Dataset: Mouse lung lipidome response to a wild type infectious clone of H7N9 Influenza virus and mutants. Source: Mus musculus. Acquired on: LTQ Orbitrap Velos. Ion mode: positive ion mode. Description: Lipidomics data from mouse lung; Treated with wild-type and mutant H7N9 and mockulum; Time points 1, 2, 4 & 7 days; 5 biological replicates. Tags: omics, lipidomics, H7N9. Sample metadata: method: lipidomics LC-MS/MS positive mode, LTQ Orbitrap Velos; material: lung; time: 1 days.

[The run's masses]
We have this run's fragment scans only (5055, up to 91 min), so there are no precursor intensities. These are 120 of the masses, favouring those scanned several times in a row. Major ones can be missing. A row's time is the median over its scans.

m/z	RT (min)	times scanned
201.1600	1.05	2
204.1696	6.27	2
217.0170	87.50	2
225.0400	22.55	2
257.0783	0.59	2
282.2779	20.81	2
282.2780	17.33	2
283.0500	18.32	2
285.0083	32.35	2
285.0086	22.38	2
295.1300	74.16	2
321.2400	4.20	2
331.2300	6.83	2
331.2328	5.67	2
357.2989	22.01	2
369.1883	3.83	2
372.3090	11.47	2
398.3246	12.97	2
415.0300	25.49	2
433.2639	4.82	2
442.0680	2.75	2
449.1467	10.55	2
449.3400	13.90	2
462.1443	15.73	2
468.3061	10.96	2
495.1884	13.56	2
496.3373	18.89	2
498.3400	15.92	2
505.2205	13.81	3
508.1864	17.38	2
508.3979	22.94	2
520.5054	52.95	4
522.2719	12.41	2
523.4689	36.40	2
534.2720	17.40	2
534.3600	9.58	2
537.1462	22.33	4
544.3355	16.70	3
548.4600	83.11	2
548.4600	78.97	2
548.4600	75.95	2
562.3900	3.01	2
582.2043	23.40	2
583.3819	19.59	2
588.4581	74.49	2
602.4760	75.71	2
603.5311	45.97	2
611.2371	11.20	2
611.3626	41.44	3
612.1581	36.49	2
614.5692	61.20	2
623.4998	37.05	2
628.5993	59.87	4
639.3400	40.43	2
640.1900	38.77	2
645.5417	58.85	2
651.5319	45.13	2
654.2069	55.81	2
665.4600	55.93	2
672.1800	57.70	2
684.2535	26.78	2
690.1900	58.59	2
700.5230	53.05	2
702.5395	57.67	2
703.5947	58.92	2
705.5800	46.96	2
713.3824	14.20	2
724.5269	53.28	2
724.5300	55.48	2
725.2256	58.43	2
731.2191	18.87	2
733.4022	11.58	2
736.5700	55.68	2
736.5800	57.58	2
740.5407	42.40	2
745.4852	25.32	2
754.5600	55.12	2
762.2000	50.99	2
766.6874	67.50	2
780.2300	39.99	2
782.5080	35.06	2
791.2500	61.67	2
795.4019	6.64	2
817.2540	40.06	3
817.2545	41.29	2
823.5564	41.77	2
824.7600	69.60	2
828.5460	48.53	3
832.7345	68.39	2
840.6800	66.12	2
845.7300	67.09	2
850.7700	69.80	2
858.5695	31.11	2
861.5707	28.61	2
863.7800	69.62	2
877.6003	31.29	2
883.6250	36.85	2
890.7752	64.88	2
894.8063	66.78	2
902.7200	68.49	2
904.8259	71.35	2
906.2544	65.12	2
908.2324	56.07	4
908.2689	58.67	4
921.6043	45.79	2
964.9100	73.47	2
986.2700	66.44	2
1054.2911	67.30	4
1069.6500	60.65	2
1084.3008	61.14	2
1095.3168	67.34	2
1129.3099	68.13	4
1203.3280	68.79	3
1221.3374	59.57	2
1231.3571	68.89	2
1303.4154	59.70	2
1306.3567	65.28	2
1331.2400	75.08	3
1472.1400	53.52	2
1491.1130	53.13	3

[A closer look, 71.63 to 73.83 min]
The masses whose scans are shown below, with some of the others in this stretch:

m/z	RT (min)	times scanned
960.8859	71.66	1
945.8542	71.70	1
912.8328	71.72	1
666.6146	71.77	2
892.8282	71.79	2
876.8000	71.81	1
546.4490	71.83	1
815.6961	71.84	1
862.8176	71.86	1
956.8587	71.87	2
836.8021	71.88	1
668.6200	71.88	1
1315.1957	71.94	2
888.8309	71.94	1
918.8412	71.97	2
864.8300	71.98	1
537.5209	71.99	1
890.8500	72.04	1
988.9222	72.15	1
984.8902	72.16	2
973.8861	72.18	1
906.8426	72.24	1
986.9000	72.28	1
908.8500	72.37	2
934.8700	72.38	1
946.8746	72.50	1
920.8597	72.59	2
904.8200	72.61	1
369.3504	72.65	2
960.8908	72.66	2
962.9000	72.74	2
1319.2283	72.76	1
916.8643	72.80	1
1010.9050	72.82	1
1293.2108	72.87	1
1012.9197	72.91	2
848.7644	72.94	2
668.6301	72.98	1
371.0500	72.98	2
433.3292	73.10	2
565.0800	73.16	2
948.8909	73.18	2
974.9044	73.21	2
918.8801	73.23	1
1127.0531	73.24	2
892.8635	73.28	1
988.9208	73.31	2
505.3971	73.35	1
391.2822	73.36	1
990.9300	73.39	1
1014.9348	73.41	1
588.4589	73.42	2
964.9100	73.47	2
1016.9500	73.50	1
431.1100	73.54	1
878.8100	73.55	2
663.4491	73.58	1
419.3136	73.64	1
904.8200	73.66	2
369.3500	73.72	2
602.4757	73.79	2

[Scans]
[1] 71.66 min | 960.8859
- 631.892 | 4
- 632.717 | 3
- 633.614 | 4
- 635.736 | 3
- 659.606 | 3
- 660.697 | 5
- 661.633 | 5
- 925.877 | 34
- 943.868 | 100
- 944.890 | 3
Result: Best ion formula, uncertain: C61H118NO6+. This scan alone may not settle the call.
Annotated peaks:
943.868 = C61H115O6+ (loss of NH3)
925.877 = C61H115NO4+•
660.697 = C45H90NO+

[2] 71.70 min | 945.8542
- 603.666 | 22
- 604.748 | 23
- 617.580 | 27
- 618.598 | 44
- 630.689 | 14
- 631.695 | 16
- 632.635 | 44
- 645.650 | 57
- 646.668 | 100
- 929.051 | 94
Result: Best ion formula, uncertain: C59H113N2O6+. Another ion of the same compound would help confirm this.
Annotated peaks:
645.650 = C44H85O2+
630.689 = C44H88N+
617.580 = C36H77N2O5+

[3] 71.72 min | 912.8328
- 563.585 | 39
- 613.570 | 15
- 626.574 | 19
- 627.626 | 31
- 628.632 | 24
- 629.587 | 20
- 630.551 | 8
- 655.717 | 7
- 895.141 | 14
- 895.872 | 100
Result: Best ion formula, uncertain: C59H110NO5+. This scan alone may not settle the call.

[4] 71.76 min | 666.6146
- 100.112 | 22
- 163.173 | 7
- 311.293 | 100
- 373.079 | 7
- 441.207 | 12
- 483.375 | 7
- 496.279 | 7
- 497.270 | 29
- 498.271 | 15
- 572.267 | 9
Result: Composition C45H80NO2+; not identified further. This scan alone may not settle the call.
Annotated peaks:
311.293 = C20H39O2+

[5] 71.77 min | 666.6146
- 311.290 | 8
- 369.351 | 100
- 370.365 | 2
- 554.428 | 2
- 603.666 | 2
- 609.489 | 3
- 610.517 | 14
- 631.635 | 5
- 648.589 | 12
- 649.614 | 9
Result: CE 18:2, C45H76O2, [M+NH4]+; cholesteryl ester by its class-specific fragments.
Annotated peaks:
369.351 = C27H45+

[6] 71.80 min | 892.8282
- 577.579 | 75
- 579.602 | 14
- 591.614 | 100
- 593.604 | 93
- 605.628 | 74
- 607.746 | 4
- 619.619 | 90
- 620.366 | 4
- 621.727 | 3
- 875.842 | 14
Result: Best ion formula, uncertain: C56H110NO6+.

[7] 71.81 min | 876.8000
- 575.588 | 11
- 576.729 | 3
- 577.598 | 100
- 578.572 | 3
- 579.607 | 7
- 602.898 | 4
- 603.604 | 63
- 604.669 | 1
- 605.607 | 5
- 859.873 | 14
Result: Best ion formula, uncertain: C55H106NO6+. This scan alone may not settle the call.

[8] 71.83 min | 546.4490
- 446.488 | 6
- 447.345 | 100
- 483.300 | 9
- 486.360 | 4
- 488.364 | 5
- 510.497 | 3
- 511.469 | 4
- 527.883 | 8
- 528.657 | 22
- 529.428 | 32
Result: Best ion formula, uncertain: C34H60NO4+.
Annotated peaks:
447.345 = C28H47O4+ (loss of C6H13N)

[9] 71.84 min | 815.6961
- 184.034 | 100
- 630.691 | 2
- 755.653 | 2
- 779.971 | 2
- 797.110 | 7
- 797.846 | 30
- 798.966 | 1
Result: Best ion formula, uncertain: C47H96N2O6P+. Some main peaks are unassigned, so the spectrum may be mixed.

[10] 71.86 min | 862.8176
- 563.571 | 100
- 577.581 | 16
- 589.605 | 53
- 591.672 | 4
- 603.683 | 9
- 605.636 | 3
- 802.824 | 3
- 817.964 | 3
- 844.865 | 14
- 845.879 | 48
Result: Best ion formula, uncertain: C55H108NO5+. This scan alone may not settle the call.

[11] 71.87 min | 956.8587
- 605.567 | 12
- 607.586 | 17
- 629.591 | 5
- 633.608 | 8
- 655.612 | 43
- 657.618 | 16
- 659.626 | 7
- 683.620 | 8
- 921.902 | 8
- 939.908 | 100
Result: Best ion formula, uncertain: C61H114NO6+. Some main peaks are unassigned, so the spectrum may be mixed.

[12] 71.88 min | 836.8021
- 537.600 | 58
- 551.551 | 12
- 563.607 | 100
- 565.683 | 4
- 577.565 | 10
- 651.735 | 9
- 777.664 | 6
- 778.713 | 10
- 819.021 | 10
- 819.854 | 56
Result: Composition C53H106NO5+; not identified further. This scan alone may not settle the call. Some main peaks are unassigned, so the spectrum may be mixed.

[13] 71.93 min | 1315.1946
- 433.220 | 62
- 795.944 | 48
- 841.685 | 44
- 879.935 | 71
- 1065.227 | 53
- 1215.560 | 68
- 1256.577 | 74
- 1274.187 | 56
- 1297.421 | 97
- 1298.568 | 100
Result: Best ion formula, uncertain: C90H156NO4+. Another ion of the same compound would help confirm this.

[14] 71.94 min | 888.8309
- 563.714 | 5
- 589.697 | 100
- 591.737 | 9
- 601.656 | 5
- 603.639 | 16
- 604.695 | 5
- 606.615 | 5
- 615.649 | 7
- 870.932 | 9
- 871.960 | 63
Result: Best ion formula, uncertain: C57H110NO5+. This scan alone may not settle the call.

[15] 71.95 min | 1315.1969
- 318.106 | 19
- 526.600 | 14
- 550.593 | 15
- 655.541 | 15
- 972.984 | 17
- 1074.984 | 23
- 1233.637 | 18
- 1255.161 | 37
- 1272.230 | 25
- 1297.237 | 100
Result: Best ion formula, uncertain: C90H156NO4+. Another ion of the same compound would help confirm this.

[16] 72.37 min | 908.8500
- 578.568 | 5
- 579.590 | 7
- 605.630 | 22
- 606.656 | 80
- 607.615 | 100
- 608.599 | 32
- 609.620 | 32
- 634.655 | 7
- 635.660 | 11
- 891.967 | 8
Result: Composition C57H112NO6+; not identified further. The selected precursor is its M+2 isotope peak.

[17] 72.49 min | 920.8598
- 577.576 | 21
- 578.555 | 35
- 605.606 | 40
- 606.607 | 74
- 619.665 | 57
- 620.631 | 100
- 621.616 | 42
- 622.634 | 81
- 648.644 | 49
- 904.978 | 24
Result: Best ion formula, uncertain: C58H114NO6+.

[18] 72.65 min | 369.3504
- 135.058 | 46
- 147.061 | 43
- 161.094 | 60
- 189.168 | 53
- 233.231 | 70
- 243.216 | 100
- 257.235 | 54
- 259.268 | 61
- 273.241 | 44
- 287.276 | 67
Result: Composition C27H45+; not identified further. This scan alone may not settle the call. Some main peaks are unassigned, so the spectrum may be mixed.

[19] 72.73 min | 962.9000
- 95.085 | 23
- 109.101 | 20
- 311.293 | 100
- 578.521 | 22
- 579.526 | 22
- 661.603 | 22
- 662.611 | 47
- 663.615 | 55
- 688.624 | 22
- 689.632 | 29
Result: Best ion formula, uncertain: C61H118NO6+. The selected precursor is its M+2 isotope peak.

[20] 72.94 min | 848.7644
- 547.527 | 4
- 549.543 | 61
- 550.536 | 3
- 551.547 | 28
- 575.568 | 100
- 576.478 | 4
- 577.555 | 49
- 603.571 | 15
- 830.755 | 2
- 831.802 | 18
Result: Composition C53H102NO6+; not identified further.

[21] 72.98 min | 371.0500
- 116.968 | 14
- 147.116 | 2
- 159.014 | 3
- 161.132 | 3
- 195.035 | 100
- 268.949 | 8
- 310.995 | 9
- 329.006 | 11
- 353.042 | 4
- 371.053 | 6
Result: Ranked ion formulas (unconfirmed): C15H16FN2O4S2+ 0.33.

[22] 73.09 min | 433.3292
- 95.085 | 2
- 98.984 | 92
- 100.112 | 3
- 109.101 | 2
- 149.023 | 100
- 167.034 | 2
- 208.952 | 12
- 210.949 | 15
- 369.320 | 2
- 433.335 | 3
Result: Best ion formula, uncertain: C27H45O4+. Some main peaks are unassigned, so the spectrum may be mixed.

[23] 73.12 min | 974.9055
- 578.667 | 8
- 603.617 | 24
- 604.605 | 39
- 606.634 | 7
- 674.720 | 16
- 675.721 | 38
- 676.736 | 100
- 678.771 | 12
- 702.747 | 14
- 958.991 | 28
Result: Best ion formula, uncertain: C62H120NO6+.

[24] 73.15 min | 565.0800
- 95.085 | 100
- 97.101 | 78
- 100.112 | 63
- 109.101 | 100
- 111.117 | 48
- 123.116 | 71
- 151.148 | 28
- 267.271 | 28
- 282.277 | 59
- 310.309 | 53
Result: [M+H]+ of C16H26N2O16P2; a weak lead is dTDP-D-glucose, Cc1cn(C2CC(O)C(COP(=O)(O)OP(=O)(O)OC3OC(CO)C(O)C(O)C3O)O2)c(=O)[nH]c1=O or something close to it. This scan alone may not settle the call.
Annotated peaks:
151.148 = C11H19+
123.116 = C9H15+
111.117 = C8H15+
109.101 = C8H13+
100.112 = C6H14N+
97.101 = C7H13+
95.085 = C7H11+

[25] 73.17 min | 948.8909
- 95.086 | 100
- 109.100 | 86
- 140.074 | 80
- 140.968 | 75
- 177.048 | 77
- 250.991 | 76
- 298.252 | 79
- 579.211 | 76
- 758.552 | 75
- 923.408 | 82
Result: Best ion formula, uncertain: C60H118NO6+. Some main peaks are unassigned, so the spectrum may be mixed.

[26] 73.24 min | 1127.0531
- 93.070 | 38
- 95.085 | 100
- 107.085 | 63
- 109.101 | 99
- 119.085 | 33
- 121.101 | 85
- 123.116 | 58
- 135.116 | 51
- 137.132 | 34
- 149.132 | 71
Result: Best ion formula, uncertain: C80H136NO+.
Possible structures for C80H132O [M+NH4]+ (probability):
Dolichol-16, CC(C)=CCCC(C)=CCCC(C)=CCCC(C)=CCCC(C)=CCCC(C)=CCCC(C)=CCCC(C)=CCCC(C)=CCCC(C)=CCCC(C)=CCCC(C)=CCCC(C)=CCCC(C)=CCCC(C)=CCCC(C)CCO: 29%
other: 71%
Annotated peaks:
149.132 = C11H17+
137.132 = C10H17+
135.116 = C10H15+
123.116 = C9H15+
121.101 = C9H13+
119.085 = C9H11+
109.101 = C8H13+
107.085 = C8H11+
95.085 = C7H11+
93.070 = C7H9+

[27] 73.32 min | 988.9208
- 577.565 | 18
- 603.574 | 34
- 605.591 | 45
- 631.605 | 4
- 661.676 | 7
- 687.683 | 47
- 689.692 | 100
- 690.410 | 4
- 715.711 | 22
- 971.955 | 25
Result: Best ion formula, uncertain: C63H122NO6+. This scan alone may not settle the call.

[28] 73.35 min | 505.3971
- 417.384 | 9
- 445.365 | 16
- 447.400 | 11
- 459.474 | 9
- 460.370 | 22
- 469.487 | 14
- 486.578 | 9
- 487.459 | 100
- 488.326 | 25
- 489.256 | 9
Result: Best ion formula, uncertain: C30H53N2O4+. This scan alone may not settle the call. Some main peaks are unassigned, so the spectrum may be mixed.

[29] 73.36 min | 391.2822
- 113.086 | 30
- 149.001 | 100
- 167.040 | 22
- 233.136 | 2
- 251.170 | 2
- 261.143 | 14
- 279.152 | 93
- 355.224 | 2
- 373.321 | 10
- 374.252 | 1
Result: Best ion formula, uncertain: C24H39O4+. This scan alone may not settle the call. Some main peaks are unassigned, so the spectrum may be mixed.

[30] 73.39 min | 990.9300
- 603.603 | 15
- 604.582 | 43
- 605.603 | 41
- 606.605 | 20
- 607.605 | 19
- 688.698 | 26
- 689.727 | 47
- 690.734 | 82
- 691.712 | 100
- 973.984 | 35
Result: Best ion formula, uncertain: C63H122NO6+. The selected precursor is its M+2 isotope peak.

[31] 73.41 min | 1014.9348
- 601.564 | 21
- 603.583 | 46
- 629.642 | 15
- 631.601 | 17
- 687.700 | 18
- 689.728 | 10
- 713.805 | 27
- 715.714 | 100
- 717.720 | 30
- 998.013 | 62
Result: Best ion formula, uncertain: C65H124NO6+. Class: Glycerolipids.
Annotated peaks:
687.700 = C47H91O2+
631.601 = C42H79O3+

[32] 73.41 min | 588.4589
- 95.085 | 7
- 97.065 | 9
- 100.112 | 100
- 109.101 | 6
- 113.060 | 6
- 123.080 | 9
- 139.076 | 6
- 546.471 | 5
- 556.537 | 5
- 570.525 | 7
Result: By mass alone: 123.080 C8H11O+, 113.060 C6H9O2+, 109.101 C8H13+, 100.112 C6H14N+, 97.065 C6H9O+, 95.085 C7H11+.

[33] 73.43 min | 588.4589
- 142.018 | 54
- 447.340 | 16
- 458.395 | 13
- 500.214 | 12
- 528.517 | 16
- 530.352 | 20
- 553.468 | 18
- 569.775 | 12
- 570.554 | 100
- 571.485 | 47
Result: Best ion formula, uncertain: C36H62NO5+. This scan alone may not settle the call. Some main peaks are unassigned, so the spectrum may be mixed.

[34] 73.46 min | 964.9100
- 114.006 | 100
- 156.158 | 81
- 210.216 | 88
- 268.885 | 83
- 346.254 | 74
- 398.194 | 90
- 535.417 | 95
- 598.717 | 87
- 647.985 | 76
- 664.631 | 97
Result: Best ion formula, uncertain: C61H120NO6+. The selected precursor is its M+2 isotope peak.

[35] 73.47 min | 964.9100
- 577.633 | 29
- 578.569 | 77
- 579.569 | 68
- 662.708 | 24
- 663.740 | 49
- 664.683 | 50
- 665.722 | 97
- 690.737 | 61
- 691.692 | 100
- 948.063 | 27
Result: Best ion formula, uncertain: C61H120NO6+. The selected precursor is its M+2 isotope peak.

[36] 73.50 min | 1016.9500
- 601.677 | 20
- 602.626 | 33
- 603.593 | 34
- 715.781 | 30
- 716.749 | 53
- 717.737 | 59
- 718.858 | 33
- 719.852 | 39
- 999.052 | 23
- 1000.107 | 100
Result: Best ion formula, uncertain: C65H126NO6+.

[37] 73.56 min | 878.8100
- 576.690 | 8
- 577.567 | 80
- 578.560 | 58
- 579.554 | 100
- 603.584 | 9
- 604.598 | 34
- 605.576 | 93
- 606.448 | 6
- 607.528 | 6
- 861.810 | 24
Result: Best ion formula, uncertain: C55H108NO6+. This scan alone may not settle the call.
Annotated peaks:
607.528 = C38H71O5+
604.598 = C40H78NO2+

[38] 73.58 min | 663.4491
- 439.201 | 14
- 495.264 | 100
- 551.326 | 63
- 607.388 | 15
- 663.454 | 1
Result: [M+H]+ of C42H63O4P, probably Tris(2,4-di-tert-butylphenyl)phosphate, CC(C)(C)c1ccc(OP(=O)(Oc2ccc(C(C)(C)C)cc2C(C)(C)C)Oc2ccc(C(C)(C)C)cc2C(C)(C)C)c(C(C)(C)C)c1.
Possible structures for C42H63O4P [M+H]+ (probability):
Tris(2,4-di-tert-butylphenyl)phosphate, CC(C)(C)c1ccc(OP(=O)(Oc2ccc(C(C)(C)C)cc2C(C)(C)C)Oc2ccc(C(C)(C)C)cc2C(C)(C)C)c(C(C)(C)C)c1: 80%
tris(3,5-ditert-butylphenyl) phosphate, CC(C)(C)c1cc(OP(=O)(Oc2cc(C(C)(C)C)cc(C(C)(C)C)c2)Oc2cc(C(C)(C)C)cc(C(C)(C)C)c2)cc(C(C)(C)C)c1: 4%
other: 16%
Annotated peaks:
663.454 = precursor
607.388 = C38H56O4P+ (loss of C4H8)
551.326 = C34H48O4P+ (loss of C8H16)
495.264 = C30H40O4P+ (loss of C12H24)
439.201 = C26H32O4P+

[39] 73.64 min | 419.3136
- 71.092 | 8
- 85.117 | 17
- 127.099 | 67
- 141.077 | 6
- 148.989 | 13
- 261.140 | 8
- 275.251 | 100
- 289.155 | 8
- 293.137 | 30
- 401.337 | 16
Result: Composition C26H43O4+; not identified further. This scan alone may not settle the call. Some main peaks are unassigned, so the spectrum may be mixed.

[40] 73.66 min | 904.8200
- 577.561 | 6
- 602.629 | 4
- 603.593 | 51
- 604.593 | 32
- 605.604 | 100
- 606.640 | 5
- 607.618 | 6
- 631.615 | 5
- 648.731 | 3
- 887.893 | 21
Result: Best ion formula, uncertain: C57H108NO6+. The selected precursor is its M+2 isotope peak.

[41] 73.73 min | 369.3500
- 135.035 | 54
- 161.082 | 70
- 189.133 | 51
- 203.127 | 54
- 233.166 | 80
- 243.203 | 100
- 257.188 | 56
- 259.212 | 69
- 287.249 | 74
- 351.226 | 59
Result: Composition C27H45+; not identified further. This scan alone may not settle the call. Some main peaks are unassigned, so the spectrum may be mixed.

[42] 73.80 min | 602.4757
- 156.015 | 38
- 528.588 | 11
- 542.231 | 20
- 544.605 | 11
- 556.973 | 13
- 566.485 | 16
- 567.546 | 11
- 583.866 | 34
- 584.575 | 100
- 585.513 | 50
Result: Best ion formula, uncertain: C37H64NO5+. This scan alone may not settle the call.

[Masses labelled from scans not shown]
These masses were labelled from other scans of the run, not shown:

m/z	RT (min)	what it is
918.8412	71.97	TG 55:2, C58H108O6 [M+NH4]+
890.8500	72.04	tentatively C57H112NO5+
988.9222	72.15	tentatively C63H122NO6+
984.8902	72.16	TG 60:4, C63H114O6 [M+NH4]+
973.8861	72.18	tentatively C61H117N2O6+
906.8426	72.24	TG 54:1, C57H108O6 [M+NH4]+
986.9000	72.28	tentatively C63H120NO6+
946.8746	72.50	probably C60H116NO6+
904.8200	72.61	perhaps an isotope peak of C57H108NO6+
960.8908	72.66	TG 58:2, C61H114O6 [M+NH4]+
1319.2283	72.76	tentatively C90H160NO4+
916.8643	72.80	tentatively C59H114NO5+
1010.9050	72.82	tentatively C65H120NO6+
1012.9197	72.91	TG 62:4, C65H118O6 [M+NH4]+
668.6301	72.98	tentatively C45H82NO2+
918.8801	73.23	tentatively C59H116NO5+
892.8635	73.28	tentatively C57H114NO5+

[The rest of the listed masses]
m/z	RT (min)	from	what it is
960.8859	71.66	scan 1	tentatively C61H118NO6+
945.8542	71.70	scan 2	tentatively C59H113N2O6+
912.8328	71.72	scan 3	tentatively C59H110NO5+
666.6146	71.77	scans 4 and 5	CE 18:2, C45H76O2 [M+NH4]+
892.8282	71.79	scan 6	tentatively C56H110NO6+
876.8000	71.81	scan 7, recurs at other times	tentatively C55H106NO6+ (perhaps background, or a peak's tail)
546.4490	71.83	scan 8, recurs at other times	tentatively C34H60NO4+ (perhaps background, or a peak's tail)
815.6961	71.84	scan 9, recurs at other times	tentatively C47H96N2O6P+ (the spectrum may be mixed) (perhaps background, or a peak's tail)
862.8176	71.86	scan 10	tentatively C55H108NO5+
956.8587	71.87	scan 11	tentatively C61H114NO6+ (the spectrum may be mixed)
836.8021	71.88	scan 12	probably C53H106NO5+ (the spectrum may be mixed)
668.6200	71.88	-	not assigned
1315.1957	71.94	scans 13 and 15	tentatively C90H156NO4+
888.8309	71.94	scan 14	tentatively C57H110NO5+
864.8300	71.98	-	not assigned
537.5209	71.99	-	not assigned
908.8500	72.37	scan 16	perhaps an isotope peak of C57H112NO6+
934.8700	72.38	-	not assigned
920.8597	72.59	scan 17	tentatively C58H114NO6+
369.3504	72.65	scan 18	probably C27H45+ (the spectrum may be mixed)
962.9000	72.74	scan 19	perhaps an isotope peak of C61H118NO6+
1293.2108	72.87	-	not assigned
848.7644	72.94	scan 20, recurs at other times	probably C53H102NO6+ (perhaps background, or a peak's tail)
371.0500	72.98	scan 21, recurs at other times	not assigned (perhaps background, or a peak's tail)
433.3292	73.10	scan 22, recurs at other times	tentatively C27H45O4+ (the spectrum may be mixed) (perhaps background, or a peak's tail)
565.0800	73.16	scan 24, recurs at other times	tentatively dTDP-D-glucose or an isomer, C16H26N2O16P2 [M+H]+ (perhaps background, or a peak's tail)
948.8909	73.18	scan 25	tentatively C60H118NO6+ (the spectrum may be mixed)
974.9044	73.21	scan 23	tentatively C62H120NO6+
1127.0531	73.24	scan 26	tentatively C80H136NO+
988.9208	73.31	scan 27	tentatively C63H122NO6+
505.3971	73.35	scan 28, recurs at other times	tentatively C30H53N2O4+ (the spectrum may be mixed) (perhaps background, or a peak's tail)
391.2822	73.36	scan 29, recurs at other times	tentatively C24H39O4+ (the spectrum may be mixed) (perhaps background, or a peak's tail)
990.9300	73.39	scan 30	perhaps an isotope peak of C63H122NO6+
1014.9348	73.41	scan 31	tentatively C65H124NO6+
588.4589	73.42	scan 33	tentatively C36H62NO5+ (the spectrum may be mixed)
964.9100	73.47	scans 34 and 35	perhaps an isotope peak of C61H120NO6+
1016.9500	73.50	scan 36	tentatively C65H126NO6+
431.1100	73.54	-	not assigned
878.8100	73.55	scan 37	tentatively C55H108NO6+
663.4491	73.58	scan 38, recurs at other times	likely Tris(2,4-di-tert-butylphenyl)phosphate, C42H63O4P [M+H]+, usually a lab contaminant (perhaps background, or a peak's tail)
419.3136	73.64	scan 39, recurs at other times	probably C26H43O4+ (the spectrum may be mixed) (perhaps background, or a peak's tail)
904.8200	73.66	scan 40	perhaps an isotope peak of C57H108NO6+
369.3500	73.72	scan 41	probably C27H45+ (the spectrum may be mixed)
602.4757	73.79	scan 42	tentatively C37H64NO5+